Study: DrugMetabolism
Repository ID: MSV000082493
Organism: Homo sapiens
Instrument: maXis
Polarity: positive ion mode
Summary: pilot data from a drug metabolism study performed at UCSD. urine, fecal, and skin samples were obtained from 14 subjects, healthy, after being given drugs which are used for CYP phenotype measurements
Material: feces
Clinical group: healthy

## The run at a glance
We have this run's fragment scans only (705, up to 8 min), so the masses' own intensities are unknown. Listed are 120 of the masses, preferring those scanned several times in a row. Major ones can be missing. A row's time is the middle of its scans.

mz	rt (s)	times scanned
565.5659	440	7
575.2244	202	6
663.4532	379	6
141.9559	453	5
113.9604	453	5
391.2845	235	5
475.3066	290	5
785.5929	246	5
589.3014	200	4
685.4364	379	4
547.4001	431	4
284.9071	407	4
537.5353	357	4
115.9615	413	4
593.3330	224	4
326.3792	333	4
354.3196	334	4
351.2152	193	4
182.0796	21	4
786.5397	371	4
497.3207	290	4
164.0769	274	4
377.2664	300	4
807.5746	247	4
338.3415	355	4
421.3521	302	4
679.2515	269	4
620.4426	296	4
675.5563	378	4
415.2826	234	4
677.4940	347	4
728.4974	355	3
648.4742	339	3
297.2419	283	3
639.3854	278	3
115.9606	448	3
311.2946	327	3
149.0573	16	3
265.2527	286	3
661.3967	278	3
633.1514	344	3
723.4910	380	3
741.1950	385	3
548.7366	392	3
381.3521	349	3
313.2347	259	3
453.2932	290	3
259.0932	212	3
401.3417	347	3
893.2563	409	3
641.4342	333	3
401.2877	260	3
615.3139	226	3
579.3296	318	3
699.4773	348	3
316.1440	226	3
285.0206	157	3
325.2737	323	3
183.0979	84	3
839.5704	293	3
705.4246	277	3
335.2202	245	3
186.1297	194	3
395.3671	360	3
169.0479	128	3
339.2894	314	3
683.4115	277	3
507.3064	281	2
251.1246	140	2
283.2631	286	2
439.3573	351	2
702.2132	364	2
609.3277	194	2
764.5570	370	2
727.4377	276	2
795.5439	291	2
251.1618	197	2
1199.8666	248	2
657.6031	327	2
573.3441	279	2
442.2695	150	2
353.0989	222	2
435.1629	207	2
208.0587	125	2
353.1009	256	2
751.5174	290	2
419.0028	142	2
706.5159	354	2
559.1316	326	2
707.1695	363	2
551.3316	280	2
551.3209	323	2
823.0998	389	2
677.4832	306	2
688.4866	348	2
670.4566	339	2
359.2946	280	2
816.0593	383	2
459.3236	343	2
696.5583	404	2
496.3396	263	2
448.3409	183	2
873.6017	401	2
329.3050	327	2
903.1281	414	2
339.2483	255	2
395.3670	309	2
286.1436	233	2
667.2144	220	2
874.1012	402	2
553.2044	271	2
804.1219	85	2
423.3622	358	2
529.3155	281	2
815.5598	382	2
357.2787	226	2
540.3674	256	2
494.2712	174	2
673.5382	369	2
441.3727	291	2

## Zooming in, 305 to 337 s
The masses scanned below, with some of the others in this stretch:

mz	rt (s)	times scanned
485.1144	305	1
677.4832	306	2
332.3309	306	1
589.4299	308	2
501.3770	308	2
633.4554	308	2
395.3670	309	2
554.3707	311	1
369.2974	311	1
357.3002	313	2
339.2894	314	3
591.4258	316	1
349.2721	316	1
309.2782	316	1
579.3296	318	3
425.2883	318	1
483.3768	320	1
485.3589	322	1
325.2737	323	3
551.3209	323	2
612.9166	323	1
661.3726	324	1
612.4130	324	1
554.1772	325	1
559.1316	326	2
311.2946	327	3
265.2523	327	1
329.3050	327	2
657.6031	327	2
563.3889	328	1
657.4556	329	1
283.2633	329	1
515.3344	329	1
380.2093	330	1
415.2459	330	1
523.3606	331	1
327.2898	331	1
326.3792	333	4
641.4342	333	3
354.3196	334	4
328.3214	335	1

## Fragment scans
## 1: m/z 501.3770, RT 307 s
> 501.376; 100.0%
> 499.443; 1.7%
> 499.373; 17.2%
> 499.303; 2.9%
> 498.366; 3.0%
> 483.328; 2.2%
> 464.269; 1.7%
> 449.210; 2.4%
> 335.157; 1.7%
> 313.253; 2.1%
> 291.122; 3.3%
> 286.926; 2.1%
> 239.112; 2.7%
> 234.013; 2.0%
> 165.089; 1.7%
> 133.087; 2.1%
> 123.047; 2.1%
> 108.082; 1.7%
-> Best ion formula, uncertain: C26H54NaO7+. This ion alone may not settle the call.

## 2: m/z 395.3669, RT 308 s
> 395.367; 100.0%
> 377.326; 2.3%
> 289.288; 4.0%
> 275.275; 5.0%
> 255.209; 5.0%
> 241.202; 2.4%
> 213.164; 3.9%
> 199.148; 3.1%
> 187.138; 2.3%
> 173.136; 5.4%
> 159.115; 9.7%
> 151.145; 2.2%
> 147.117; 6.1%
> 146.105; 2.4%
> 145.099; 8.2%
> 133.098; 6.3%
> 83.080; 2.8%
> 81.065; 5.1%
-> Peaks explained: 275.275 C20H35+, 255.209 C19H27+, 159.115 C12H15+, 147.117 C11H15+. Best ion formula, uncertain: C29H47+.

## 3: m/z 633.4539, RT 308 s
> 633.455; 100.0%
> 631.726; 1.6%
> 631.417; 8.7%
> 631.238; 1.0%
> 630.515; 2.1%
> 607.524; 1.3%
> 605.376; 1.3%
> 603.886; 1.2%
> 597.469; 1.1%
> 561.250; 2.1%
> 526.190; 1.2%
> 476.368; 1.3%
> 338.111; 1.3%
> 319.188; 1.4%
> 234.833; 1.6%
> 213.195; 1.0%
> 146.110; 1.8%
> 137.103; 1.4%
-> Best ion formula, uncertain: C32H66NaO10+. This ion alone may not settle the call.

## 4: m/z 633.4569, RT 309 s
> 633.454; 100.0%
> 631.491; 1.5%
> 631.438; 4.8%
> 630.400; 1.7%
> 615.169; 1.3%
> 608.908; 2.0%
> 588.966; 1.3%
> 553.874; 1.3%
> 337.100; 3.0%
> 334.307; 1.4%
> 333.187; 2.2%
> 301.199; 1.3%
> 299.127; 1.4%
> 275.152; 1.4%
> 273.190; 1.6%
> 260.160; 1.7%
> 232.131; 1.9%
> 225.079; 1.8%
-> Best ion formula, uncertain: C32H66NaO10+. This ion alone may not settle the call.

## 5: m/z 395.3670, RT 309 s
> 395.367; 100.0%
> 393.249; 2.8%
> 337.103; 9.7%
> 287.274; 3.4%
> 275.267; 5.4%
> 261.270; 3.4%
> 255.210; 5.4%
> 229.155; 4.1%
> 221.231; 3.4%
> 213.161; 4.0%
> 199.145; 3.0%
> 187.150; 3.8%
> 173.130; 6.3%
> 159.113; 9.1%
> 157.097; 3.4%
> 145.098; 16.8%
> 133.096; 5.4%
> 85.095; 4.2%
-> Best ion formula, uncertain: C29H47+. This scan alone may not settle the call.

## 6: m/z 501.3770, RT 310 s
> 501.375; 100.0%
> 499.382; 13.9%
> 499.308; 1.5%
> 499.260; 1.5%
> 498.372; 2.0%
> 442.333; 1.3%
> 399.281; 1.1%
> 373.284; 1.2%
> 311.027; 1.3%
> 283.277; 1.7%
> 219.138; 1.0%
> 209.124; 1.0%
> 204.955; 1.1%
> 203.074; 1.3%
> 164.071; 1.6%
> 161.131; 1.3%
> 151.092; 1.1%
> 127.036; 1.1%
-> Best ion formula, uncertain: C26H54NaO7+. This ion alone may not settle the call.

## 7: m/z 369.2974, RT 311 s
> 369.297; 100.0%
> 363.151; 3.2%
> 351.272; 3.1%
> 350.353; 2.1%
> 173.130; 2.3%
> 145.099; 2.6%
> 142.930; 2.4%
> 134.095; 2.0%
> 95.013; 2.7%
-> Best ion formula, uncertain: C22H41O4+. This scan alone may not settle the call.

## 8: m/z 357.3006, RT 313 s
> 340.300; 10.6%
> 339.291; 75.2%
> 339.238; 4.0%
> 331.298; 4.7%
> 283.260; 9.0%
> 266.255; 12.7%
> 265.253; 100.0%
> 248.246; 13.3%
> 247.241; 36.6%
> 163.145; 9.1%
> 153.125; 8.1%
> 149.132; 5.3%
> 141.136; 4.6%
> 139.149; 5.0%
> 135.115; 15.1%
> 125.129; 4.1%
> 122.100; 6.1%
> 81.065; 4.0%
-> Fragments: 339.291 C21H39O3+, 265.253 C18H33O+. Likely formula C21H40O4 ([M+H]+, ion C21H41O4+). Estimated probability 0.93. Class: Glycerolipids.

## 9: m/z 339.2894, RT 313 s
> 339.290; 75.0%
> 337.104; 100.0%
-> Composition C21H39O3+; not identified further. This ion alone may not settle the call.

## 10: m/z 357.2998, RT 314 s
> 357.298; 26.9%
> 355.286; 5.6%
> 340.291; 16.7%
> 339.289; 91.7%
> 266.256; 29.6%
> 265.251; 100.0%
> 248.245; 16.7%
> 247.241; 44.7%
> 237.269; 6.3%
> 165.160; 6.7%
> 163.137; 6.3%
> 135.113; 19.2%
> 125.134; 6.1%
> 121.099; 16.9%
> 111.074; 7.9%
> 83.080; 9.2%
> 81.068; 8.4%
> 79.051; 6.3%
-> Mass differences fit H2O to 339.289. Likely formula C21H40O4 ([M+H]+, ion C21H41O4+). This scan alone may not settle the call. Estimated probability 0.78.

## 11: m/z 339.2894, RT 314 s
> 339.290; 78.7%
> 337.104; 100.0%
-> Composition C21H39O3+; not identified further. This ion alone may not settle the call.

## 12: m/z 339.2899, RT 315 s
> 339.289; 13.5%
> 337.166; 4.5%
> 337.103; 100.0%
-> Best ion formula, uncertain: C21H39O3+. This ion alone may not settle the call. Much of the strong signal is not assigned to this ion.

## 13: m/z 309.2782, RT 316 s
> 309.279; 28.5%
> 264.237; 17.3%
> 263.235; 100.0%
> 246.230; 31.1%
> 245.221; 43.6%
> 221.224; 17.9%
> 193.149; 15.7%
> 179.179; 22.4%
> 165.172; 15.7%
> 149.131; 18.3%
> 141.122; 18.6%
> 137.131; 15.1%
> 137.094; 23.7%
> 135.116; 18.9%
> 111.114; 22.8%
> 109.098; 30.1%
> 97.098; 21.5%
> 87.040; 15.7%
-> Mass differences fit C2H6O to 263.235. Fragment formulas: 263.235 C18H31O+, 179.179 C13H23+, 137.094 C9H13O+, 135.116 C10H15+. Tentatively the lipid FA 18:2 ethyl ester (C20H36O2, [M+H]+). Much of the strong signal is not assigned to this ion.

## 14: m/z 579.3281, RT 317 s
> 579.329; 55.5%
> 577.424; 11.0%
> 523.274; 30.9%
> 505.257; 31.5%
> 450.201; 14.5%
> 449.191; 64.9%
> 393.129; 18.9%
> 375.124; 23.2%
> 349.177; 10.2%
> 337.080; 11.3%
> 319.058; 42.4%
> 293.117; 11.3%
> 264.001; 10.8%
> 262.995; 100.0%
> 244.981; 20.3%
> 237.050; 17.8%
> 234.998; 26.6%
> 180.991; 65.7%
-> Assigned product ions: 505.257 C24H42O9P+, 449.191 C20H34O9P+, 393.129 C16H26O9P+, 244.981 C8H6O7P+, 234.998 C7H8O7P+, 180.991 C4H6O6P+. Best ion formula, uncertain: C28H52O10P+. Estimated probability 0.67.

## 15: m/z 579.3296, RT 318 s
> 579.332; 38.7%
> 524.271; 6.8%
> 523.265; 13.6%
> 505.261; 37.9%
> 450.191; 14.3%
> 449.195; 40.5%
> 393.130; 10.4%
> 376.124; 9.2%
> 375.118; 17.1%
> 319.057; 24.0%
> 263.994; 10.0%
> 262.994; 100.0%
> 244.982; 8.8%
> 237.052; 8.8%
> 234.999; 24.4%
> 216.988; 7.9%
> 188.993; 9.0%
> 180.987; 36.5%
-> Mass differences fit C4H8 to 523.265. Fragments: 523.265 C24H44O10P+, 449.195 C20H34O9P+, 393.130 C16H26O9P+, 234.999 C7H8O7P+, 188.993 C6H6O5P+, 180.987 C4H6O6P+. Best ion formula, uncertain: C28H52O10P+. Estimated probability 0.67.

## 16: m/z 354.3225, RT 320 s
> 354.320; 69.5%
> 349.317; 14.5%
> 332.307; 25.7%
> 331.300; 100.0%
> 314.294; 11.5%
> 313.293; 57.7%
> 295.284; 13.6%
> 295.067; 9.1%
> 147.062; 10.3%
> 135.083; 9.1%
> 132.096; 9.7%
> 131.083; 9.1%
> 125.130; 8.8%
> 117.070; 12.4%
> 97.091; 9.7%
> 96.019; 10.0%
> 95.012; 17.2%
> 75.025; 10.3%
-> By mass alone: 125.130 C9H17+, 117.070 C9H9+.

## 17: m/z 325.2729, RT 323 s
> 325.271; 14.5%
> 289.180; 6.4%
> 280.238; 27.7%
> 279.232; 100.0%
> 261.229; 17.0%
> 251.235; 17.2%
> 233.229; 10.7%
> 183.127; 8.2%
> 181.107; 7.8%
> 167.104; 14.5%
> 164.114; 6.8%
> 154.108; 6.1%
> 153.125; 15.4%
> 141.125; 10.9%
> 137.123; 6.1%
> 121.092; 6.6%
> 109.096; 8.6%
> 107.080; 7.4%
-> Mass differences fit C2H6O to 279.232. Assigned product ions: 279.232 C18H31O2+, 251.235 C17H31O+, 153.125 C10H17O+. Best ion formula, uncertain: C20H37O3+. Estimated probability 0.52.

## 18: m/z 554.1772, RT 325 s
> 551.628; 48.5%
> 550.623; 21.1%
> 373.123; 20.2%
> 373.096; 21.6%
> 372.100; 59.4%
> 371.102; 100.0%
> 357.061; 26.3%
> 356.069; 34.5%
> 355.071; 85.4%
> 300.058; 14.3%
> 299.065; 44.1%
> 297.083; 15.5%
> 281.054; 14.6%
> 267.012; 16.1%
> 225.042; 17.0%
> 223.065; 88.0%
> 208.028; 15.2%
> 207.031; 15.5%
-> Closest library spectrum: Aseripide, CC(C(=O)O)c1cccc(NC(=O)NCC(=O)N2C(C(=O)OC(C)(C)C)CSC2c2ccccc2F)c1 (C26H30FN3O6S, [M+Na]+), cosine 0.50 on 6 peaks; too weak to name it.

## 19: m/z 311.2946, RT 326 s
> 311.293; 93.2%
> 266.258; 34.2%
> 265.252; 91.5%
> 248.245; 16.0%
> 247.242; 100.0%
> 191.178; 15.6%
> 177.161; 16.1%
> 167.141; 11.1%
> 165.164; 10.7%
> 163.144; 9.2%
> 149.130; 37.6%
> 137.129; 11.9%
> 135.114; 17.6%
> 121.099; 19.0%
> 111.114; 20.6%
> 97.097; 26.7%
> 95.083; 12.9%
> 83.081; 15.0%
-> Assigned product ions: 265.252 C18H33O+, 247.242 C18H31+, 167.141 C11H19O+, 165.164 C12H21+, 121.099 C9H13+. Likely formula C20H38O2 ([M+H]+, ion C20H39O2+). Estimated probability 0.95. Class: Fatty Acyls.

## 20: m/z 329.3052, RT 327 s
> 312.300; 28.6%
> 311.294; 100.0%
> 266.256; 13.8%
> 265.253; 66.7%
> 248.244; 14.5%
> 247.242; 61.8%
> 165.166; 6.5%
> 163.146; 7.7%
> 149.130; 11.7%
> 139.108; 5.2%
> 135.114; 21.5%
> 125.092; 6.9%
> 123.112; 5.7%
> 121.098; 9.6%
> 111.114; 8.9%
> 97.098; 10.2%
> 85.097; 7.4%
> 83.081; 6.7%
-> Composition C20H41O3+; not identified further. This ion alone may not settle the call. Estimated probability 0.97.

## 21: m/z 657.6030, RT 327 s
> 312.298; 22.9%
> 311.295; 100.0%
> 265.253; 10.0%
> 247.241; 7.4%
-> Fragment formulas: 311.295 C20H39O2+, 265.253 C18H33O+. Composition C40H81O6+; not identified further. Estimated probability 0.99. Class: Fatty Acyls.

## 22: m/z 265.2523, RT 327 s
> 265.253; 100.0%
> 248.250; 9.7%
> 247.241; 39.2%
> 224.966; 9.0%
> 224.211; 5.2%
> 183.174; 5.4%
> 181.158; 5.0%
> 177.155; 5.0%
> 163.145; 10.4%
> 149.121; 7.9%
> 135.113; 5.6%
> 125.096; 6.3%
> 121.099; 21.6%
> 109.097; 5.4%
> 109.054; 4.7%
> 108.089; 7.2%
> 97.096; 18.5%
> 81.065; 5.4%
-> Composition C18H33O+; not identified further. May be an in-source fragment. Estimated probability 0.92.

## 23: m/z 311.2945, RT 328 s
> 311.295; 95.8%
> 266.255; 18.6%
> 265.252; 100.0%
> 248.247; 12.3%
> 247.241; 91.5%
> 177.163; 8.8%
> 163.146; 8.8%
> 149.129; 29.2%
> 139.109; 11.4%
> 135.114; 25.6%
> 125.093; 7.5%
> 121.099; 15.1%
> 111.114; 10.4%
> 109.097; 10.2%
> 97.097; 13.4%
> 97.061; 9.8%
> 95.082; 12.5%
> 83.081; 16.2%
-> Assigned ions: 265.252 C18H33O+, 247.241 C18H31+, 163.146 C12H19+, 121.099 C9H13+. Likely formula C20H38O2 ([M+H]+, ion C20H39O2+). Estimated probability 0.95. Class: Fatty Acyls.

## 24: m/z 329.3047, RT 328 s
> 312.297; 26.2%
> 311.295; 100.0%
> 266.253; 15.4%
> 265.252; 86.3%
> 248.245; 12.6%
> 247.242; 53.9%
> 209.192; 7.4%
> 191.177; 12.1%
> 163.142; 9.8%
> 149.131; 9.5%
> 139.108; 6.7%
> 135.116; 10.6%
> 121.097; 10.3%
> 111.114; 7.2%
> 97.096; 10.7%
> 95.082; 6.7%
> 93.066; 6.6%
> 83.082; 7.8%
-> Composition C20H41O3+; not identified further. This ion alone may not settle the call. Estimated probability 0.96.

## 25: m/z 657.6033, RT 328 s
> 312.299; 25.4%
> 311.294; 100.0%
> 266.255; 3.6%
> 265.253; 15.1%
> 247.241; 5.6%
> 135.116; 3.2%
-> Fragment formulas: 311.294 C20H39O2+, 265.253 C18H33O+, 247.241 C18H31+. Composition C40H81O6+; not identified further. Estimated probability 0.99. Class: Fatty Acyls.

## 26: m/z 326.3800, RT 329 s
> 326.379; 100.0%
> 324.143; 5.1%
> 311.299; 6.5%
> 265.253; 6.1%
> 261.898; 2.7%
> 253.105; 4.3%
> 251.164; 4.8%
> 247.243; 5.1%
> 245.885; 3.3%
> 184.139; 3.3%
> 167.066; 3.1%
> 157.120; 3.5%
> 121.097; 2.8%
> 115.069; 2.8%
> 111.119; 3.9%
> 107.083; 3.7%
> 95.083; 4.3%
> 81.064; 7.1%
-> Best ion formula, uncertain: C22H48N+. This scan alone may not settle the call.

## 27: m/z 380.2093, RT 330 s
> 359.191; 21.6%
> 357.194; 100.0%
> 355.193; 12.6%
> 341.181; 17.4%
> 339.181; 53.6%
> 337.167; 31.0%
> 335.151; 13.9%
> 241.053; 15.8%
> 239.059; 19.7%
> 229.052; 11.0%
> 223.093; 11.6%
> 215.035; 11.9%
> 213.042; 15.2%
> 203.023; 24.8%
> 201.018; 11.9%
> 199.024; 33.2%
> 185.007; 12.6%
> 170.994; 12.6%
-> Mass differences fit C2H7N to 335.151.

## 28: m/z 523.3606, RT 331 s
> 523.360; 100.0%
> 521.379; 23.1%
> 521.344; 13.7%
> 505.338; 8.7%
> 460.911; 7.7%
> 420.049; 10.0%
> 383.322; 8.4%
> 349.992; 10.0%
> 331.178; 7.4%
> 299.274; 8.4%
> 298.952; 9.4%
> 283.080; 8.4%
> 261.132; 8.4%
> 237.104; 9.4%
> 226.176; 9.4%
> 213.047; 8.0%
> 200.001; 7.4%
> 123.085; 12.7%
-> Best ion formula, uncertain: C28H52NaO7+. This scan alone may not settle the call.

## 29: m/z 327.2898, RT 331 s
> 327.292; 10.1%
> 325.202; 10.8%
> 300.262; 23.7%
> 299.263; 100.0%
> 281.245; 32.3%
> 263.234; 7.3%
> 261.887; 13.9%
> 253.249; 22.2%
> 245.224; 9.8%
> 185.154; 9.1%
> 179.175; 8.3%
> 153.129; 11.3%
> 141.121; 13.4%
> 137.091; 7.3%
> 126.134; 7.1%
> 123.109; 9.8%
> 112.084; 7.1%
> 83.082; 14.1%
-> Mass differences fit C2H6O to 281.245. Fragment formulas: 281.245 C18H33O2+, 253.249 C17H33O+, 245.224 C18H29+, 185.154 C11H21O2+. Best ion formula, uncertain: C20H39O3+.

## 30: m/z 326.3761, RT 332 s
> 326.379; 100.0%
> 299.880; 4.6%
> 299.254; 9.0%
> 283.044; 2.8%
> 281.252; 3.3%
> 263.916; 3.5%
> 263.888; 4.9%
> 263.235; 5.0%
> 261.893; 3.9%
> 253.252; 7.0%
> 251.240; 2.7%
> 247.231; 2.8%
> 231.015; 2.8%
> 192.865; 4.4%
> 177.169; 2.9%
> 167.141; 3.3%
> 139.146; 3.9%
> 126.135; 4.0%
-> Best ion formula, uncertain: C22H48N+. This scan alone may not settle the call.

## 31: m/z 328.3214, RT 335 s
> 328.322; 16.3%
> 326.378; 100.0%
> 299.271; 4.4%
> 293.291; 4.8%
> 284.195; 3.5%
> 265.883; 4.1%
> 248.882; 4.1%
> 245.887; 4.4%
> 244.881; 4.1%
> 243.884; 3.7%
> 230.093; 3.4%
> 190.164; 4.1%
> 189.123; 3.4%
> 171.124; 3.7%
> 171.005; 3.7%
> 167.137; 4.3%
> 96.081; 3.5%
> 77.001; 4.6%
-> Best ion formula, uncertain: C20H42NO2+. This scan alone may not settle the call. Much of the strong signal is not assigned to this ion.

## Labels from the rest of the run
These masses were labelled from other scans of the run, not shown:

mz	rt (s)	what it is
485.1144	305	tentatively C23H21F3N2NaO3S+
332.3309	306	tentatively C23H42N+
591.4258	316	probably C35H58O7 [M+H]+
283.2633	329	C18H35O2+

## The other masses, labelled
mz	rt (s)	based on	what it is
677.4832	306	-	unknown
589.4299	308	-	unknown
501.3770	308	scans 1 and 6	tentatively C26H54NaO7+
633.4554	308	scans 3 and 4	tentatively C32H66NaO10+
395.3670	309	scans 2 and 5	tentatively C29H47+
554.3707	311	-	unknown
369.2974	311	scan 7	tentatively C22H41O4+
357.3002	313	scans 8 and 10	probably C21H40O4 [M+H]+
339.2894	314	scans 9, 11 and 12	probably C21H39O3+
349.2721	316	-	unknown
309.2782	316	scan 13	tentatively FA 18:2 ethyl ester, C20H36O2 [M+H]+ (the spectrum may be mixed)
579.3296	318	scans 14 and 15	tentatively C28H52O10P+
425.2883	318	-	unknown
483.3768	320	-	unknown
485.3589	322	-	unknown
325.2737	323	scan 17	tentatively C20H37O3+
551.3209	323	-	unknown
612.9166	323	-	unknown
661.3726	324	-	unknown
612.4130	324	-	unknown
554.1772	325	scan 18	unknown
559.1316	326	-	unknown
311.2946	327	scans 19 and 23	probably C20H38O2 [M+H]+
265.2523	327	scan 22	C18H33O+
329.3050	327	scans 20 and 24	probably C20H41O3+
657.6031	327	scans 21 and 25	C40H81O6+
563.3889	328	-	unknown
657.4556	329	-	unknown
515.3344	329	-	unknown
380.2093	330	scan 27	unknown
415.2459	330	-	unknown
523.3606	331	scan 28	tentatively C28H52NaO7+
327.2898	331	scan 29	tentatively C20H39O3+
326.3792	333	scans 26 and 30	tentatively C22H48N+
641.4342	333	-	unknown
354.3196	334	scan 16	unknown
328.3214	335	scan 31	tentatively C20H42NO2+ (the spectrum may be mixed)